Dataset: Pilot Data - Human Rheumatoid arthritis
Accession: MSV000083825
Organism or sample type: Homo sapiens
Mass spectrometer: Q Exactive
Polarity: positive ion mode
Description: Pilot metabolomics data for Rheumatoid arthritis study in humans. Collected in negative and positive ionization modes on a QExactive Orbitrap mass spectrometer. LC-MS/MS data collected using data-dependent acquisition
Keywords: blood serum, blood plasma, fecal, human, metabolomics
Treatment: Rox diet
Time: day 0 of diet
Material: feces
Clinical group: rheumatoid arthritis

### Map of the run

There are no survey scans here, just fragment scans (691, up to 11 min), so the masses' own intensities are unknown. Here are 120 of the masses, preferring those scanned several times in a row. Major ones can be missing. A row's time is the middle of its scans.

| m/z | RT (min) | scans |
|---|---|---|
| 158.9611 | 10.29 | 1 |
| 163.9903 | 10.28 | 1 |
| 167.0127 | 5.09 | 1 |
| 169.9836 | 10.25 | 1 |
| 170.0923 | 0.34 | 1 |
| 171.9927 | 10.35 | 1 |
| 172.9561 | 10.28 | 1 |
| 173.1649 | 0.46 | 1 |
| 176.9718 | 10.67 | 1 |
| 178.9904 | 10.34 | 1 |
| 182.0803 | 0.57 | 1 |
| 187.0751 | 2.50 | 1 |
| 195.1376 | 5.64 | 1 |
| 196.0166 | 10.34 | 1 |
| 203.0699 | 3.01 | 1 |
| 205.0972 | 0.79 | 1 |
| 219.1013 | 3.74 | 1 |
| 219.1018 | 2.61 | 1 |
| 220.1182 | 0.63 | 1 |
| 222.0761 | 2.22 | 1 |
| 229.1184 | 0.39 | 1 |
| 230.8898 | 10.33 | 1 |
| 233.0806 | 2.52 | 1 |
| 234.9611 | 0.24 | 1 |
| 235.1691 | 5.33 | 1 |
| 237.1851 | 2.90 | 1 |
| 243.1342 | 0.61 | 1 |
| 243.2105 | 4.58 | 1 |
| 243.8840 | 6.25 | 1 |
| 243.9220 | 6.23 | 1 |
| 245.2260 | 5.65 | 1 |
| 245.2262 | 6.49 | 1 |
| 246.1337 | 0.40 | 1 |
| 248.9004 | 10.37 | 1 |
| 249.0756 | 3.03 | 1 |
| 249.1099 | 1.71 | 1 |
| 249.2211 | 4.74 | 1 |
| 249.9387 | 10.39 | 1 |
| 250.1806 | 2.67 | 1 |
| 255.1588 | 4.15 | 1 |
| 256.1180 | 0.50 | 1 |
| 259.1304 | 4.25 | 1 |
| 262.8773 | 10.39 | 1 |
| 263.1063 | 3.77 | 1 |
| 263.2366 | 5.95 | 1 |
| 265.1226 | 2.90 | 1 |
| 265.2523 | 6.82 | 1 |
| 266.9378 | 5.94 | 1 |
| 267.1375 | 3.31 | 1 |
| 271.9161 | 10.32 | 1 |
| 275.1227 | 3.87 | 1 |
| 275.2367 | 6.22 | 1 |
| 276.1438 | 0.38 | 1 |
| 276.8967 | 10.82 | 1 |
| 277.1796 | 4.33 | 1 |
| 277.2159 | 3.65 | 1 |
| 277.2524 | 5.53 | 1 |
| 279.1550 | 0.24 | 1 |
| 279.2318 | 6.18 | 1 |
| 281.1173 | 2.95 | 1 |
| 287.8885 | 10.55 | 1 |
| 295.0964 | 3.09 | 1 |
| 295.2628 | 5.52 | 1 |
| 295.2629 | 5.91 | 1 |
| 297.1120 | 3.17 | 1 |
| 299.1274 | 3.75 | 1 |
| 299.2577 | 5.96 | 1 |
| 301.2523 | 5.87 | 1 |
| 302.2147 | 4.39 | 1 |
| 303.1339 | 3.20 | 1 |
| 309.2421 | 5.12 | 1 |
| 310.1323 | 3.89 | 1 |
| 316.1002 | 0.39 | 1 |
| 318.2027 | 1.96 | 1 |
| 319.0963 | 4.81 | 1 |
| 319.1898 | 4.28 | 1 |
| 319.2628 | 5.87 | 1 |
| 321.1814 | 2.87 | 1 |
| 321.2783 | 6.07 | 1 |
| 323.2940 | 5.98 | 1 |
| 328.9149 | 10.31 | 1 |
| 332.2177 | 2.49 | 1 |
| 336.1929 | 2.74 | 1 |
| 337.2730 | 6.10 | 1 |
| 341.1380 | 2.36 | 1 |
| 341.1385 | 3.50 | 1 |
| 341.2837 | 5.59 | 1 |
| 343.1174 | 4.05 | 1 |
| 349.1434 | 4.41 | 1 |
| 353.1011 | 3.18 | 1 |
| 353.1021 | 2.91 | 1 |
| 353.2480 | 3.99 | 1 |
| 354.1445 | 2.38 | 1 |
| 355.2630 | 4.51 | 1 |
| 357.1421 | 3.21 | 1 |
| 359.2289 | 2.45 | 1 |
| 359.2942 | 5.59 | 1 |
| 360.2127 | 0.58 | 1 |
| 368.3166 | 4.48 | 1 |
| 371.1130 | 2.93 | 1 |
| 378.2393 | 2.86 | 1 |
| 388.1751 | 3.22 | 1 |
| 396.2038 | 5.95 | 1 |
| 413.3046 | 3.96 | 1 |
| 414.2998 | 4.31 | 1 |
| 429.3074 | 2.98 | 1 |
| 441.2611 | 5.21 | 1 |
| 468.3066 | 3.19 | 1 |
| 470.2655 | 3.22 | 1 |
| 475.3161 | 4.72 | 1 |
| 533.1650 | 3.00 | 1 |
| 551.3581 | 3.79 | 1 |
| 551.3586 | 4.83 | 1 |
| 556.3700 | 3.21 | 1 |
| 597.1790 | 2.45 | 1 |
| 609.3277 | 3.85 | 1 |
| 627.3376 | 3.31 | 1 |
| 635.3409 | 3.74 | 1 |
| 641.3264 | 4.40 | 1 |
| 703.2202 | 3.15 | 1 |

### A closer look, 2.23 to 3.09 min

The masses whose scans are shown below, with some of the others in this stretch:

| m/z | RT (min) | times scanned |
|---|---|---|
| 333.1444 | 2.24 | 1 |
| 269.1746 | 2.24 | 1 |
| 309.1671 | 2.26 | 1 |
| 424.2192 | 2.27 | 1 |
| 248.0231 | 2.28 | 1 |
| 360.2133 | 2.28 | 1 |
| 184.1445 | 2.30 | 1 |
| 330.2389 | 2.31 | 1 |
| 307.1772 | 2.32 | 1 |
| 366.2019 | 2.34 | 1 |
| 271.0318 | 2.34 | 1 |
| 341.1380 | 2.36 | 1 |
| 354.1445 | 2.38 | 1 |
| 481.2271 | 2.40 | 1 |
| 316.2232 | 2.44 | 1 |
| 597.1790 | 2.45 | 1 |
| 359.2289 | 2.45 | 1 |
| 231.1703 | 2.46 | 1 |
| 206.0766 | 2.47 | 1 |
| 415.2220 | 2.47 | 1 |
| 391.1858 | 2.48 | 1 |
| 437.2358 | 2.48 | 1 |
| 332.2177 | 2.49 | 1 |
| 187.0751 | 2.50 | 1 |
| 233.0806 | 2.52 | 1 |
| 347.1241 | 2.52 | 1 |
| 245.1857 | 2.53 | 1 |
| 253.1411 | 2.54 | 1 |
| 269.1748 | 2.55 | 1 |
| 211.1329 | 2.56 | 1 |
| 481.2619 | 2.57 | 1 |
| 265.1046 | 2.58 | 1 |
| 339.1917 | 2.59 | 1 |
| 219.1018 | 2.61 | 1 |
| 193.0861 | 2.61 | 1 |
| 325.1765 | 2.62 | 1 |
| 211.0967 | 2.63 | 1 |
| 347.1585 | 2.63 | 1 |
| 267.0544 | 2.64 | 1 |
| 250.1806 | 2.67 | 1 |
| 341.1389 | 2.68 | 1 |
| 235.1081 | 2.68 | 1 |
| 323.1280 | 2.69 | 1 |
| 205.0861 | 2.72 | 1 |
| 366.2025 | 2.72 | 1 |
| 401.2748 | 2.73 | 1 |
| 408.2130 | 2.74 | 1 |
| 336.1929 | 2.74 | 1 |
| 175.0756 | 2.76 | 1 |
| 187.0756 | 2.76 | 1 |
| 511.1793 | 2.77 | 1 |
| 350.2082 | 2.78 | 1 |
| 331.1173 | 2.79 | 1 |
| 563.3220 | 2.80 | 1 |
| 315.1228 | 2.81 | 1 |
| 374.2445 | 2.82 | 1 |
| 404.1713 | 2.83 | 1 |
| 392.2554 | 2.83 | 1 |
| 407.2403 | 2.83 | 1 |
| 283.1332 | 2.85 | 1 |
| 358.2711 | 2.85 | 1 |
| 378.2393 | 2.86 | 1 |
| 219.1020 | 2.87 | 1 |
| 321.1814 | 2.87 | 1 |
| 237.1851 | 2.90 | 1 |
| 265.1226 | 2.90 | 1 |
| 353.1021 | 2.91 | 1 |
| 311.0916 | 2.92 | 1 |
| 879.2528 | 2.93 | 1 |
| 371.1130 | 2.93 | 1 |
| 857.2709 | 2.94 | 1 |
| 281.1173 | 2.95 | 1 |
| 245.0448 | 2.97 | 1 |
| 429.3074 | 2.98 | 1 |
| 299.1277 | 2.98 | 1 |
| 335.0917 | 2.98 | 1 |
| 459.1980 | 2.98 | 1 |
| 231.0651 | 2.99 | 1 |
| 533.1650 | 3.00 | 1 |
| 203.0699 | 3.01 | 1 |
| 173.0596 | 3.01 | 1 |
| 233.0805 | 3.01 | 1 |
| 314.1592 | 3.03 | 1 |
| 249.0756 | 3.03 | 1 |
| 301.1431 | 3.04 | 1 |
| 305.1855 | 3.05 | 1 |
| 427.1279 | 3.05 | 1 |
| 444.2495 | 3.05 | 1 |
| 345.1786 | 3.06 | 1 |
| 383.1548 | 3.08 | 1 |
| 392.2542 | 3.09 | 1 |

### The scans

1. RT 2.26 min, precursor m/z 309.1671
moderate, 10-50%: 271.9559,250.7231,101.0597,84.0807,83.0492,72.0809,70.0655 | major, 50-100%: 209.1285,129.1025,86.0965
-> Small ions: 129.1025 C6H13N2O+, 101.0597 C5H9O2+, 86.0965 C5H12N+, 84.0807 C5H10N+, 72.0809 C4H10N+. Often a marker: 86.0965 (leucine or isoleucine immonium), 84.0807 (lysine or pipecolate immonium); isomers are possible. Formula candidates: C13H21N6O3+ 0.31.

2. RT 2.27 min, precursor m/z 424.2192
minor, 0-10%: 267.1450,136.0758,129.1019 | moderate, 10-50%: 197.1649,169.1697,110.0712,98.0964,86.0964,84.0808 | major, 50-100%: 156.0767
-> Small ions: 169.1697 C10H21N2+, 156.0767 C6H10N3O2+, 110.0712 C5H8N3+, 86.0964 C5H12N+, 84.0808 C5H10N+. Often a marker: 110.0712 (histidine immonium), 86.0964 (leucine or isoleucine immonium), 84.0808 (lysine or pipecolate immonium); isomers are possible. Formula candidates: C19H30N5O6+ 0.22.

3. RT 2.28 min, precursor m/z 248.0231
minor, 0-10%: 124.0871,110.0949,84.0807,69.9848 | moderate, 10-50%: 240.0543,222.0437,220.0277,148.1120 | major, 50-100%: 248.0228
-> Likely metal adduct ion. Estimated probability 0.59.

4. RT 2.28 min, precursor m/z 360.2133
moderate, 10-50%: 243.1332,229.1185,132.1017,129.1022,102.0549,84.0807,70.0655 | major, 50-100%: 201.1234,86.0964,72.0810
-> Fragments: 201.1234 C9H17N2O3+, 72.0810 C4H10N+. C16H30N3O6+; most likely C16H29N3O6 as [M+H]+. No structure assigned. Estimated probability 0.96.
Candidates for C16H29N3O6 [M+H]+, with the chance of each: 7% Val-Glu-Ile, CCC(C)C(NC(=O)C(CCC(=O)O)NC(=O)C(N)C(C)C)C(=O)O | 3% Glu-Val-Ile, CCC(C)C(NC(=O)C(NC(=O)C(N)CCC(=O)O)C(C)C)C(=O)O | 90% something else

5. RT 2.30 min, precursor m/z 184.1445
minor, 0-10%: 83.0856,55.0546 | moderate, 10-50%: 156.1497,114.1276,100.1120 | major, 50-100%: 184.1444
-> Precursor loses CO to 156.1497. C9H18N3O+; most likely C9H17N3O as [M+H]+. No structure assigned. Estimated probability 0.88.
Candidates for C9H17N3O [M+H]+, with the chance of each: 16% CCCCCC1C(=O)N=C(N)N1C (in silico) | 84% something else

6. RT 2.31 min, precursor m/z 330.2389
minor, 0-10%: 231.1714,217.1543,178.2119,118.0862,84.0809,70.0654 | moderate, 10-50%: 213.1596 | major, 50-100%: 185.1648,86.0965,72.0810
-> Peaks explained: 185.1648 C10H21N2O+, 86.0965 C5H12N+. C16H32N3O4+; most likely C16H31N3O4 as [M+H]+. No structure assigned. Estimated probability 0.99.
Candidates for C16H31N3O4 [M+H]+, with the chance of each: 11% Leu-Val-Val, CC(C)CC(N)C(=O)NC(C(=O)NC(C(=O)O)C(C)C)C(C)C | 5% Ile-Val-Val, CCC(C)C(N)C(=O)NC(C(=O)NC(C(=O)O)C(C)C)C(C)C | 5% Val-Ile-Val, CCC(C)C(NC(=O)C(N)C(C)C)C(=O)NC(C(=O)O)C(C)C | 3% Val-Leu-Val, CC(C)CC(NC(=O)C(N)C(C)C)C(=O)NC(C(=O)O)C(C)C | 76% something else

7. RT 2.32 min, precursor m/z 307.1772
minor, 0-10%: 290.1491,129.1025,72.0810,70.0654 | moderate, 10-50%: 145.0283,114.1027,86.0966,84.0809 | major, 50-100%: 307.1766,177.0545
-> Fragment formulas: 177.0545 C10H9O3+, 145.0283 C9H5O2+, 114.1027 C5H12N3+, 86.0966 C5H12N+. [M+H]+ of C15H22N4O3, probably Feruloyl agmatine, COc1cc(C=CC(=O)NCCCCNC(=N)N)ccc1O. Estimated probability 0.75.
Candidates for C15H22N4O3 [M+H]+, with the chance of each: 75% Feruloyl agmatine, COc1cc(C=CC(=O)NCCCCNC(=N)N)ccc1O | 25% something else

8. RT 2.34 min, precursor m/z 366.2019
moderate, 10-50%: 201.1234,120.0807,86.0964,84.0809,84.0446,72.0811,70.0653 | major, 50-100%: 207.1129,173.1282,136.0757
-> Tentatively Thr-Val-Phe, CC(C)C(NC(=O)C(N)C(C)O)C(=O)NC(Cc1ccccc1)C(=O)O or a related isomer (C18H27N3O5, [M+H]+). Estimated probability 0.58.

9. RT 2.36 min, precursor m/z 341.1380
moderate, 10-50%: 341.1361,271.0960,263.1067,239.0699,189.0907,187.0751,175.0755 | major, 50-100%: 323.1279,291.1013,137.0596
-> Assigned product ions: 323.1279 C20H19O4+, 291.1013 C19H15O3+, 271.0960 C16H15O4+, 239.0699 C15H11O3+, 187.0751 C12H11O2+, 137.0596 C8H9O2+. Precursor ion composition C20H21O5+; no structure assigned.

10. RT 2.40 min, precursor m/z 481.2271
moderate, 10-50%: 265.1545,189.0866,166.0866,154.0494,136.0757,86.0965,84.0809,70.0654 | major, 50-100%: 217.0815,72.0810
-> Small ions: 136.0757 C8H10NO+, 86.0965 C5H12N+, 84.0809 C5H10N+, 72.0810 C4H10N+, 70.0654 C4H8N+. Often a marker: 136.0757 (tyrosine immonium), 86.0965 (leucine or isoleucine immonium), 84.0809 (lysine or pipecolate immonium); isomers are possible.

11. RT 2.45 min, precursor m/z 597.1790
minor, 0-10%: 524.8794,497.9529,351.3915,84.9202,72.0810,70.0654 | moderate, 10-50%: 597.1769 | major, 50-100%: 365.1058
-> Ion formula probably C25H34NaO15+. Estimated probability 0.50.

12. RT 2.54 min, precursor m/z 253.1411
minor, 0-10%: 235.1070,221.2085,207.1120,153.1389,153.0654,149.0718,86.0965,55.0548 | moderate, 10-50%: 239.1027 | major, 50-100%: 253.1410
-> Small ions: 86.0965 C5H12N+, 55.0548 C4H7+. Often a marker: 86.0965 (leucine or isoleucine immonium); isomers are possible.

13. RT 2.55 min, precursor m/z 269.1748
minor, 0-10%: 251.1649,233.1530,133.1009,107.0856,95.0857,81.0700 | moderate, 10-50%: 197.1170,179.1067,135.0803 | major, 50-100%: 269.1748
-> Fragment formulas: 197.1170 C11H17O3+, 179.1067 C11H15O2+. C15H25O4+; most likely C15H24O4 as [M+H]+. No structure assigned. Estimated probability 0.84.

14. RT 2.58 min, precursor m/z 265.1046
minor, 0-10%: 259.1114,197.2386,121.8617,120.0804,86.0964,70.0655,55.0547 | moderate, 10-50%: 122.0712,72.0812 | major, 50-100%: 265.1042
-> Small ions: 122.0712 C6H8N3+, 120.0804 C8H10N+, 86.0964 C5H12N+, 72.0812 C4H10N+, 55.0547 C4H7+. Often a marker: 120.0804 (phenylalanine immonium), 86.0964 (leucine or isoleucine immonium); isomers are possible. Formula candidates: C10H13N6O3+ 0.46.

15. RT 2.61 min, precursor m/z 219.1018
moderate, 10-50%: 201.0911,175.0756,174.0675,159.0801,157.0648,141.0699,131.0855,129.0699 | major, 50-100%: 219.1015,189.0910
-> Assigned ions: 201.0911 C13H13O2+, 189.0910 C12H13O2+, 159.0801 C11H11O+. The ion is C13H15O3+. Estimated probability 1.00.

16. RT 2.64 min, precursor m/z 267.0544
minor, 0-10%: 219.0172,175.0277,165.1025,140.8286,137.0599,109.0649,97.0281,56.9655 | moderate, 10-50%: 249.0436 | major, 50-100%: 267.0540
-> Precursor loses H2O to 249.0436. Small ions: 109.0649 C7H9O+. Formula candidates: C9H17O5P2+ 0.32.

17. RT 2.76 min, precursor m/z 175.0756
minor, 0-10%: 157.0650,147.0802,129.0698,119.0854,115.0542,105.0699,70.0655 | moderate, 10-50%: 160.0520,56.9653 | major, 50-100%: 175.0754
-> Precursor loses H2O to 157.0650, CO to 147.0802, CH2O2 to 129.0698, C2H4O2 to 115.0542. Small ions: 129.0698 C10H9+, 119.0854 C9H11+, 115.0542 C9H7+, 105.0699 C8H9+, 70.0655 C4H8N+. Often a marker: 70.0655 (proline immonium); isomers are possible.

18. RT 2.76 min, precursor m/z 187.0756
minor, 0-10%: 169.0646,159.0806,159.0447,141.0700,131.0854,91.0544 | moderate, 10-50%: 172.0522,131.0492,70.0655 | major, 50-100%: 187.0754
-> Precursor loses H2O to 169.0646, CO to 159.0806, C2H4 to 159.0447, CH2O2 to 141.0700. Small ions: 141.0700 C11H9+, 131.0854 C10H11+, 91.0544 C7H7+, 70.0655 C4H8N+. Often a marker: 70.0655 (proline immonium); isomers are possible.

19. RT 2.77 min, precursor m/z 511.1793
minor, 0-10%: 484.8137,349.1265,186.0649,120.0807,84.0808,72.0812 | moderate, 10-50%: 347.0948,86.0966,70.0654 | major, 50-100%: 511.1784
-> Precursor loses C6H10O5 to 349.1265. Small ions: 120.0807 C8H10N+, 86.0966 C5H12N+, 84.0808 C5H10N+, 72.0812 C4H10N+, 70.0654 C4H8N+. Often a marker: 120.0807 (phenylalanine immonium), 86.0966 (leucine or isoleucine immonium), 84.0808 (lysine or pipecolate immonium); isomers are possible.

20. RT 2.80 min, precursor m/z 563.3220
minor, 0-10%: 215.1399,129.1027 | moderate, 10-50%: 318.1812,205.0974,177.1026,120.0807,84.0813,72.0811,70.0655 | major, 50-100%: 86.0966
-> Small ions: 120.0807 C8H10N+, 86.0966 C5H12N+, 84.0813 C5H10N+, 72.0811 C4H10N+, 70.0655 C4H8N+. Often a marker: 120.0807 (phenylalanine immonium), 86.0966 (leucine or isoleucine immonium), 70.0655 (proline immonium); isomers are possible.

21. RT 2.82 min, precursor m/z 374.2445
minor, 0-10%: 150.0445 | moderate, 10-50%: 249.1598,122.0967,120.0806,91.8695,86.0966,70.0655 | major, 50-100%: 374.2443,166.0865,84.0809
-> Small ions: 122.0967 C8H12N+, 120.0806 C8H10N+, 86.0966 C5H12N+, 84.0809 C5H10N+, 70.0655 C4H8N+. Often a marker: 120.0806 (phenylalanine immonium), 86.0966 (leucine or isoleucine immonium), 84.0809 (lysine or pipecolate immonium); isomers are possible. Formula candidates: C21H32N3O3+ 0.18.

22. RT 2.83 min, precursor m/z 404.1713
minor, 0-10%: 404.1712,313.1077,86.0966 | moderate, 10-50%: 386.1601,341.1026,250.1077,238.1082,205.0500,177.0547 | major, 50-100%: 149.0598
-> Fragment formulas: 250.1077 C13H16NO4+, 205.0500 C11H9O4+, 149.0598 C9H9O2+. The ion is C21H26NO7+. Estimated probability 0.99.

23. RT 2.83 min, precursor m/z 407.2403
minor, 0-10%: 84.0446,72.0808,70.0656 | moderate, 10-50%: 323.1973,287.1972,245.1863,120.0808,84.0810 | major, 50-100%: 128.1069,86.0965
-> Small ions: 128.1069 C7H14NO+, 120.0808 C8H10N+, 86.0965 C5H12N+, 84.0810 C5H10N+, 72.0808 C4H10N+. Often a marker: 86.0965 (leucine or isoleucine immonium); isomers are possible. Formula candidates: C18H35N2O8+ 0.10.

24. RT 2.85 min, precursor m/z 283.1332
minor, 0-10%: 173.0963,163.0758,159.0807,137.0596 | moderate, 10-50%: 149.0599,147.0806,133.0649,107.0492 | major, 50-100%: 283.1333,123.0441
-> Assigned product ions: 133.0649 C9H9O+, 123.0441 C7H7O2+, 107.0492 C7H7O+. The ion is C18H19O3+. Estimated probability 0.99.

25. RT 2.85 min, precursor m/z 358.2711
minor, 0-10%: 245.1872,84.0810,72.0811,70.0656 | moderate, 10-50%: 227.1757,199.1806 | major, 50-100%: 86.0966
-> Assigned product ions: 227.1757 C12H23N2O2+, 199.1806 C11H23N2O+, 86.0966 C5H12N+, 70.0656 C4H8N+. C18H36N3O4+; most likely C18H35N3O4 as [M+H]+. No structure assigned. Estimated probability 0.99.
Candidates for C18H35N3O4 [M+H]+, with the chance of each: 15% Leu-leu-leu, CC(C)CC(N)C(=O)NC(CC(C)C)C(=O)NC(CC(C)C)C(=O)O | 4% Ile-Ile-Ile, CCC(C)C(N)C(=O)NC(C(=O)NC(C(=O)O)C(C)CC)C(C)CC | 81% something else

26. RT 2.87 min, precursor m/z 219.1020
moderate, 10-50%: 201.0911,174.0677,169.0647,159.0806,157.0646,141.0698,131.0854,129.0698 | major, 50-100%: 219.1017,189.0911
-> Fragments: 201.0911 C13H13O2+, 189.0911 C12H13O2+, 159.0806 C11H11O+, 131.0854 C10H11+. The ion is C13H15O3+. Estimated probability 1.00.

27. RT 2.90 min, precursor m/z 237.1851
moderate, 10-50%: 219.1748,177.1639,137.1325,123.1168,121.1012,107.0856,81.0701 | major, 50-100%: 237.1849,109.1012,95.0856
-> Assigned product ions: 109.1012 C8H13+, 95.0856 C7H11+. The ion is C15H25O2+. Estimated probability 1.00.

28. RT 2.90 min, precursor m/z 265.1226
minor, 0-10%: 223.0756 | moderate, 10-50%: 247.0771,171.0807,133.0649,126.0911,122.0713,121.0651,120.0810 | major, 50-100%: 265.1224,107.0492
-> Small ions: 122.0713 C6H8N3+, 121.0651 C8H9O+, 120.0810 C8H10N+, 107.0492 C7H7O+.

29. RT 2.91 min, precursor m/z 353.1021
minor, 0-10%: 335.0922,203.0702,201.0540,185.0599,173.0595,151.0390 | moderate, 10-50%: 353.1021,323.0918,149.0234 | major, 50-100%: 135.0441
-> Peaks explained: 323.0918 C19H15O5+, 149.0234 C8H5O3+, 135.0441 C8H7O2+. The ion is C20H17O6+. Estimated probability 0.99.
Candidates for C20H18O7 [M+H-H2O]+, with the chance of each: 11% Sesaminone, O=C(c1ccc2c(c1)OCO2)C1COC(c2ccc3c(c2)OCO3)C1CO | 9% paulownin, OC12COC(c3ccc4c(c3)OCO4)C1COC2c1ccc2c(c1)OCO2 | 8% 4-Hydroxysesamin, OC1OC(c2ccc3c(c2)OCO3)C2COC(c3ccc4c(c3)OCO4)C12 | 4% OC1(c2ccc3c(c2)OCO3)OCC2C(c3ccc4c(c3)OCO4)OCC21 (in silico) | 68% something else

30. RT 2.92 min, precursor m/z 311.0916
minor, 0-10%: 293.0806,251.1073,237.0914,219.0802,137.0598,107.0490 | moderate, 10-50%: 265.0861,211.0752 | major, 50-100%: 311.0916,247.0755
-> C18H15O5+; most likely C18H14O5 as [M+H]+. No structure assigned. Estimated probability 0.95.

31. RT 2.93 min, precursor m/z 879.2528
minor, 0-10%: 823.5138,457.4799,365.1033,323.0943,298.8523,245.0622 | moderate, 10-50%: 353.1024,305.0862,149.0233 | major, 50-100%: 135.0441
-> Tentatively O=C(c1ccc2c(c1)OCO2)C1COC(c2ccc3c(c2)OCO3)C1COC1OC(CO)C(OC2OC(CO)C(OC3OC(CO)C(O)C(O)C3O)C(O)C2O)C(O)C1O or a related isomer (C38H48O22, [M+Na]+). This ion alone may not settle the call. Estimated probability 0.51.

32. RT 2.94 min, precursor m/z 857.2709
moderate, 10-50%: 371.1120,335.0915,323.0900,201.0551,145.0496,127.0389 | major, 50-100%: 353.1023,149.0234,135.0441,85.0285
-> Elutes with scan 31, and the two masses fit one molecule, C38H48O22, as [M+Na]+ there and [M+H]+ here. So this ion is probably C38H49O22+.
Candidates for C38H48O22 [M+H]+, with the chance of each: 13% OCC1OC(OCC2OC(OCC3OC(Oc4cc5c(cc4C4OCC6C(c7ccc8c(c7)OCO8)OCC46)OCO5)C(O)C(O)C3O)C(O)C(O)C2O)C(O)C(O)C1O | 8% OCC1OC(OCC2OC(Oc3cc4c(cc3C3OCC5C(c6ccc7c(c6)OCO7)OCC35)OCO4)C(OC3OC(CO)C(O)C(O)C3O)C(O)C2O)C(O)C(O)C1O | 4% OCC1OC(OCC2OC(Oc3cc4c(cc3C3OCC5C(c6ccc7c(c6)OCO7)OCC35)OCO4)C(O)C(OC3OC(CO)C(O)C(O)C3O)C2O)C(O)C(O)C1O | 75% something else

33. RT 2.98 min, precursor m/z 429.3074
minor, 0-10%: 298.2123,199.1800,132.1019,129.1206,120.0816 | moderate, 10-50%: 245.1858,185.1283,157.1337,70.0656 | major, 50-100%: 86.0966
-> Fragments: 245.1858 C12H25N2O3+, 199.1800 C11H23N2O+, 185.1283 C9H17N2O2+, 157.1337 C8H17N2O+, 86.0966 C5H12N+, 70.0656 C4H8N+. C21H41N4O5+; most likely C21H40N4O5 as [M+H]+. No structure assigned. Estimated probability 0.97.

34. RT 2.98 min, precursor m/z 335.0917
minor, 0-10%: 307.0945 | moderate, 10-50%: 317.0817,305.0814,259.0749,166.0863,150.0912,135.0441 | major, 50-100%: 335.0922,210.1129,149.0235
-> The ion is C20H15O5+. This ion alone may not settle the call. Estimated probability 0.94.

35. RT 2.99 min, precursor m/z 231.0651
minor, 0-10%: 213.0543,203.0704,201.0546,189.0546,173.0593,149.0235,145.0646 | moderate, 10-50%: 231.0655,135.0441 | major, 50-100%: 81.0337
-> Peaks explained: 201.0546 C12H9O3+, 135.0441 C8H7O2+, 81.0337 C5H5O+. The ion is C13H11O4+. Estimated probability 0.98.

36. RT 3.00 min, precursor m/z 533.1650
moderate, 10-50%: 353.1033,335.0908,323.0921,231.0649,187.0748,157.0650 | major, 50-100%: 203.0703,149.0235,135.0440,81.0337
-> Precursor loses C6H12O6 to 353.1033. Small ions: 81.0337 C5H5O+.

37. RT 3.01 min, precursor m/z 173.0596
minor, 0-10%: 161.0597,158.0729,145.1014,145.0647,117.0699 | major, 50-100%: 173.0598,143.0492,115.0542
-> Fragments: 145.0647 C10H9O+, 143.0492 C10H7O+, 117.0699 C9H9+, 115.0542 C9H7+. The ion is C11H9O2+. Estimated probability 1.00.

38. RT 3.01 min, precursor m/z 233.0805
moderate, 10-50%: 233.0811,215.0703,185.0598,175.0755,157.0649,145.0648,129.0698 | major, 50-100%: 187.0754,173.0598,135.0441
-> Assigned product ions: 187.0754 C12H11O2+, 173.0598 C11H9O2+, 135.0441 C8H7O2+. The ion is C13H13O4+. Estimated probability 1.00.
Candidates for C13H12O4 [M+H]+, with the chance of each: 15% 5-(1,3-benzodioxol-5-yl)-3-methylpenta-2,4-dienoic acid, CC(C=Cc1ccc2c(c1)OCO2)=CC(=O)O | 7% O=C1CCC(C=Cc2ccc3c(c2)OCO3)O1 (in silico) | 5% O=C1CC2Cc3cc4c(cc3CC2O1)OCO4 | 73% something else

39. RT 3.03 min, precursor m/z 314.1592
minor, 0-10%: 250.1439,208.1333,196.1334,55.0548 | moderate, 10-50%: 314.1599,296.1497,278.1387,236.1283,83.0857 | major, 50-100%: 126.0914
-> Peaks explained: 126.0914 C7H12NO+, 83.0857 C6H11+. The ion is C15H24NO6+. Estimated probability 0.97.

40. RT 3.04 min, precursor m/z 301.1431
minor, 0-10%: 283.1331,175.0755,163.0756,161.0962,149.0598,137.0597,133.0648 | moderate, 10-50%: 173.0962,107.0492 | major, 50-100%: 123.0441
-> Assigned product ions: 173.0962 C12H13O+, 123.0441 C7H7O2+, 107.0492 C7H7O+. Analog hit: Enterodiol | OCC(Cc1cccc(O)c1)C(CO)Cc1cccc(O)c1 | [M+H-H2O]+ | delta +15.9949 | +O. (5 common, 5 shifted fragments) That gives C18H21O4+. Reads as an extra oxygen (hydroxylated or oxidized form). The formula is firmer than the structure.

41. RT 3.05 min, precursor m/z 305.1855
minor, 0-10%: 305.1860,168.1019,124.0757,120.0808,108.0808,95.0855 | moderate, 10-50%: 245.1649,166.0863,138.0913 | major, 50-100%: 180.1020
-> Peaks explained: 245.1649 C15H21N2O+, 180.1020 C10H14NO2+, 166.0863 C9H12NO2+, 138.0913 C8H12NO+, 124.0757 C7H10NO+, 108.0808 C7H10N+. The ion is C17H25N2O3+. Estimated probability 0.98.

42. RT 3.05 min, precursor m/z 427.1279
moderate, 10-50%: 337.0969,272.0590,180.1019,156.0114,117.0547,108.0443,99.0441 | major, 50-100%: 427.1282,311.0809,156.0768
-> Assigned product ions: 311.0809 C12H15N4O4S+, 156.0768 C6H10N3O2+, 156.0114 C6H6NO2S+, 99.0441 C5H7O2+. C17H23N4O7S+; most likely C17H22N4O7S as [M+H]+. No structure assigned. Estimated probability 0.92.
Candidates for C17H22N4O7S [M+H]+, with the chance of each: 12% COc1cc(NS(=O)(=O)c2ccc(NC3CC(O)C(CO)O3)cc2)nc(OC)n1 (in silico) | 88% something else

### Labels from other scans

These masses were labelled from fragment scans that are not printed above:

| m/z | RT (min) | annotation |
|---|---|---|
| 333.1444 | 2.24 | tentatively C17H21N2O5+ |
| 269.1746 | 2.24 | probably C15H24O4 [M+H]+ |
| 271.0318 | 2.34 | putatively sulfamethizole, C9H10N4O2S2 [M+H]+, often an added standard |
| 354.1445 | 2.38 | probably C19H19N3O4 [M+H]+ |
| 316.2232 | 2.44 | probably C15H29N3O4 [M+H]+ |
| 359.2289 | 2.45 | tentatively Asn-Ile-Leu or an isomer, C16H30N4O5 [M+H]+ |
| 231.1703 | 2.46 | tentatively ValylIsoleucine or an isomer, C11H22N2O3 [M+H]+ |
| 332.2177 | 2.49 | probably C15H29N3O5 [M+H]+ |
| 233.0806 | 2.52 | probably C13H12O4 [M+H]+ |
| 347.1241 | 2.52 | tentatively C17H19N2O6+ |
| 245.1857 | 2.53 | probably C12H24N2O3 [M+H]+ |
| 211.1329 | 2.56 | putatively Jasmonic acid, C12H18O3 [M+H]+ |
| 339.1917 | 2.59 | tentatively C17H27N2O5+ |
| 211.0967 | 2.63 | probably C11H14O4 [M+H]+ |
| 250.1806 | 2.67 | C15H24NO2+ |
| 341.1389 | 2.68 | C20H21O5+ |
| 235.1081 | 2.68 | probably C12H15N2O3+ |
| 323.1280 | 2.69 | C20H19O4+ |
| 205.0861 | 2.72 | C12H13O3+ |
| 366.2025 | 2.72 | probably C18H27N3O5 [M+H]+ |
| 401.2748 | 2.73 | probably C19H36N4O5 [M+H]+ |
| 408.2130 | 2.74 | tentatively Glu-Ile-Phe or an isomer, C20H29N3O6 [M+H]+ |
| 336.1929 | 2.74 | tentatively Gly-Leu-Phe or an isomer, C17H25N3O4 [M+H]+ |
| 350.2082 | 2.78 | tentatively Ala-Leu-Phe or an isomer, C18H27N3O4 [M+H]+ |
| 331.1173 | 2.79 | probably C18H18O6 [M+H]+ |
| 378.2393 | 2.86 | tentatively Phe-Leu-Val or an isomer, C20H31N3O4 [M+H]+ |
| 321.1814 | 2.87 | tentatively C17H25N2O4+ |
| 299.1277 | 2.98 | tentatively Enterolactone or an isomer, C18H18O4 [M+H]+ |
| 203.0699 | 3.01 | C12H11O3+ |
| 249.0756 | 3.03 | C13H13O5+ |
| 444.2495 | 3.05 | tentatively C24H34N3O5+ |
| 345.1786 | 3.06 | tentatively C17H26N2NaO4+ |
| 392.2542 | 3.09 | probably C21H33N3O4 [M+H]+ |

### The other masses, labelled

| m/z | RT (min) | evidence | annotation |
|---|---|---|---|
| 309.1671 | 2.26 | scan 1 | unlabelled |
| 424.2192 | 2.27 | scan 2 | unlabelled |
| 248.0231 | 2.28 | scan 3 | probably a metal adduct ion |
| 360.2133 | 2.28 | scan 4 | probably C16H29N3O6 [M+H]+ |
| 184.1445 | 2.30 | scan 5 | probably C9H17N3O [M+H]+ |
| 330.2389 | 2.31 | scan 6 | probably C16H31N3O4 [M+H]+ |
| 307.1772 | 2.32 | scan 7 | likely Feruloyl agmatine, C15H22N4O3 [M+H]+ |
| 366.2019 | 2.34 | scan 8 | tentatively Thr-Val-Phe or an isomer, C18H27N3O5 [M+H]+ |
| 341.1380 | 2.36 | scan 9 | C20H21O5+ |
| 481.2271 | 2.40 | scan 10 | unlabelled |
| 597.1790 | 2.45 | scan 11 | tentatively C25H34NaO15+ |
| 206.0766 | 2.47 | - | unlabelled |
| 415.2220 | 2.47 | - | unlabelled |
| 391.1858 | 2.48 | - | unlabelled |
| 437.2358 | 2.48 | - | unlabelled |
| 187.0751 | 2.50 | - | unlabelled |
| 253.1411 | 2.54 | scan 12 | unlabelled |
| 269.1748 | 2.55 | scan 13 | probably C15H24O4 [M+H]+ |
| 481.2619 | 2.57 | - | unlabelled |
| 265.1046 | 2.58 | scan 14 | unlabelled |
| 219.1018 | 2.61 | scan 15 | C13H15O3+ |
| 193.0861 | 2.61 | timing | probably [M+H-H2O]+ of the molecule that gives 211.0967 (C11H14O4) |
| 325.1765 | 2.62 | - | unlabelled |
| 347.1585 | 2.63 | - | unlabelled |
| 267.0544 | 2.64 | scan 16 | unlabelled |
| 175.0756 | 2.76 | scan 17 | unlabelled |
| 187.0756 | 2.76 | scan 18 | unlabelled |
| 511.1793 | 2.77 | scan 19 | unlabelled |
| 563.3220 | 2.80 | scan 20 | unlabelled |
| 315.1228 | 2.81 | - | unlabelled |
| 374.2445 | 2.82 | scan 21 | unlabelled |
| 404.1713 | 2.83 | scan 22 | C21H26NO7+ |
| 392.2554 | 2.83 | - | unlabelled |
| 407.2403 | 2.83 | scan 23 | unlabelled |
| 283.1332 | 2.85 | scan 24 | C18H19O3+ |
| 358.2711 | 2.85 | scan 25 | probably C18H35N3O4 [M+H]+ |
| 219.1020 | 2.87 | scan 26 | C13H15O3+ |
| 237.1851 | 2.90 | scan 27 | C15H25O2+ |
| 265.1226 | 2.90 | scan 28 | unlabelled |
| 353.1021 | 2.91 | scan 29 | C20H17O6+ |
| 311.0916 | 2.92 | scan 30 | probably C18H14O5 [M+H]+ |
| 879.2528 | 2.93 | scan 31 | tentatively O=C(c1ccc2c(c1)OCO2)C1COC(c2ccc3c(c2)OCO3)C1COC1OC(CO)C(OC2OC(CO)C(OC3OC(CO)C(O)C(O)C3O)C(O)C2O)C(O)C1O or an isomer, C38H48O22 [M+Na]+ |
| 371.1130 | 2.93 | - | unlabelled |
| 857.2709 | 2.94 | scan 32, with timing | probably [M+H]+ of the molecule that gives 879.2528 (C38H48O22) |
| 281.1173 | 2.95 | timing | probably [M+H-H2O]+ of the molecule that gives 299.1277 (tentatively Enterolactone or an isomer) |
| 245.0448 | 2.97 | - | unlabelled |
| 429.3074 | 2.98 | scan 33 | probably C21H40N4O5 [M+H]+ |
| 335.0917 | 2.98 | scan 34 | probably C20H15O5+ |
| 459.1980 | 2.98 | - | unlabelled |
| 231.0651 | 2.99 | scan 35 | C13H11O4+ |
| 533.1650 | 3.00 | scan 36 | unlabelled |
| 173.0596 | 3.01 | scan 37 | C11H9O2+ |
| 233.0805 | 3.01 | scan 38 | C13H13O4+ |
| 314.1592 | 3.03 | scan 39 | C15H24NO6+ |
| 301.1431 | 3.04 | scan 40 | C18H21O4+ |
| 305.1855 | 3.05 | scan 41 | C17H25N2O3+ |
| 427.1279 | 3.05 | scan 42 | probably C17H22N4O7S [M+H]+ |
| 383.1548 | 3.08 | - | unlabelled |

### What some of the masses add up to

- At 2.63 min, 2 masses probably come from one molecule, C11H14O4: 211.0967 [M+H]+ and 193.0861 [M+H-H2O]+.
- At 2.93 min, 2 masses probably come from one molecule, tentatively O=C(c1ccc2c(c1)OCO2)C1COC(c2ccc3c(c2)OCO3)C1COC1OC(CO)C(OC2OC(CO)C(OC3OC(CO)C(O)C(O)C3O)C(O)C2O)C(O)C1O or an isomer (C38H48O22): 879.2528 [M+Na]+ and 857.2709 [M+H]+.
- At 2.98 min, 2 masses probably come from one molecule, tentatively Enterolactone or an isomer (C18H18O4): 299.1277 [M+H]+ and 281.1173 [M+H-H2O]+.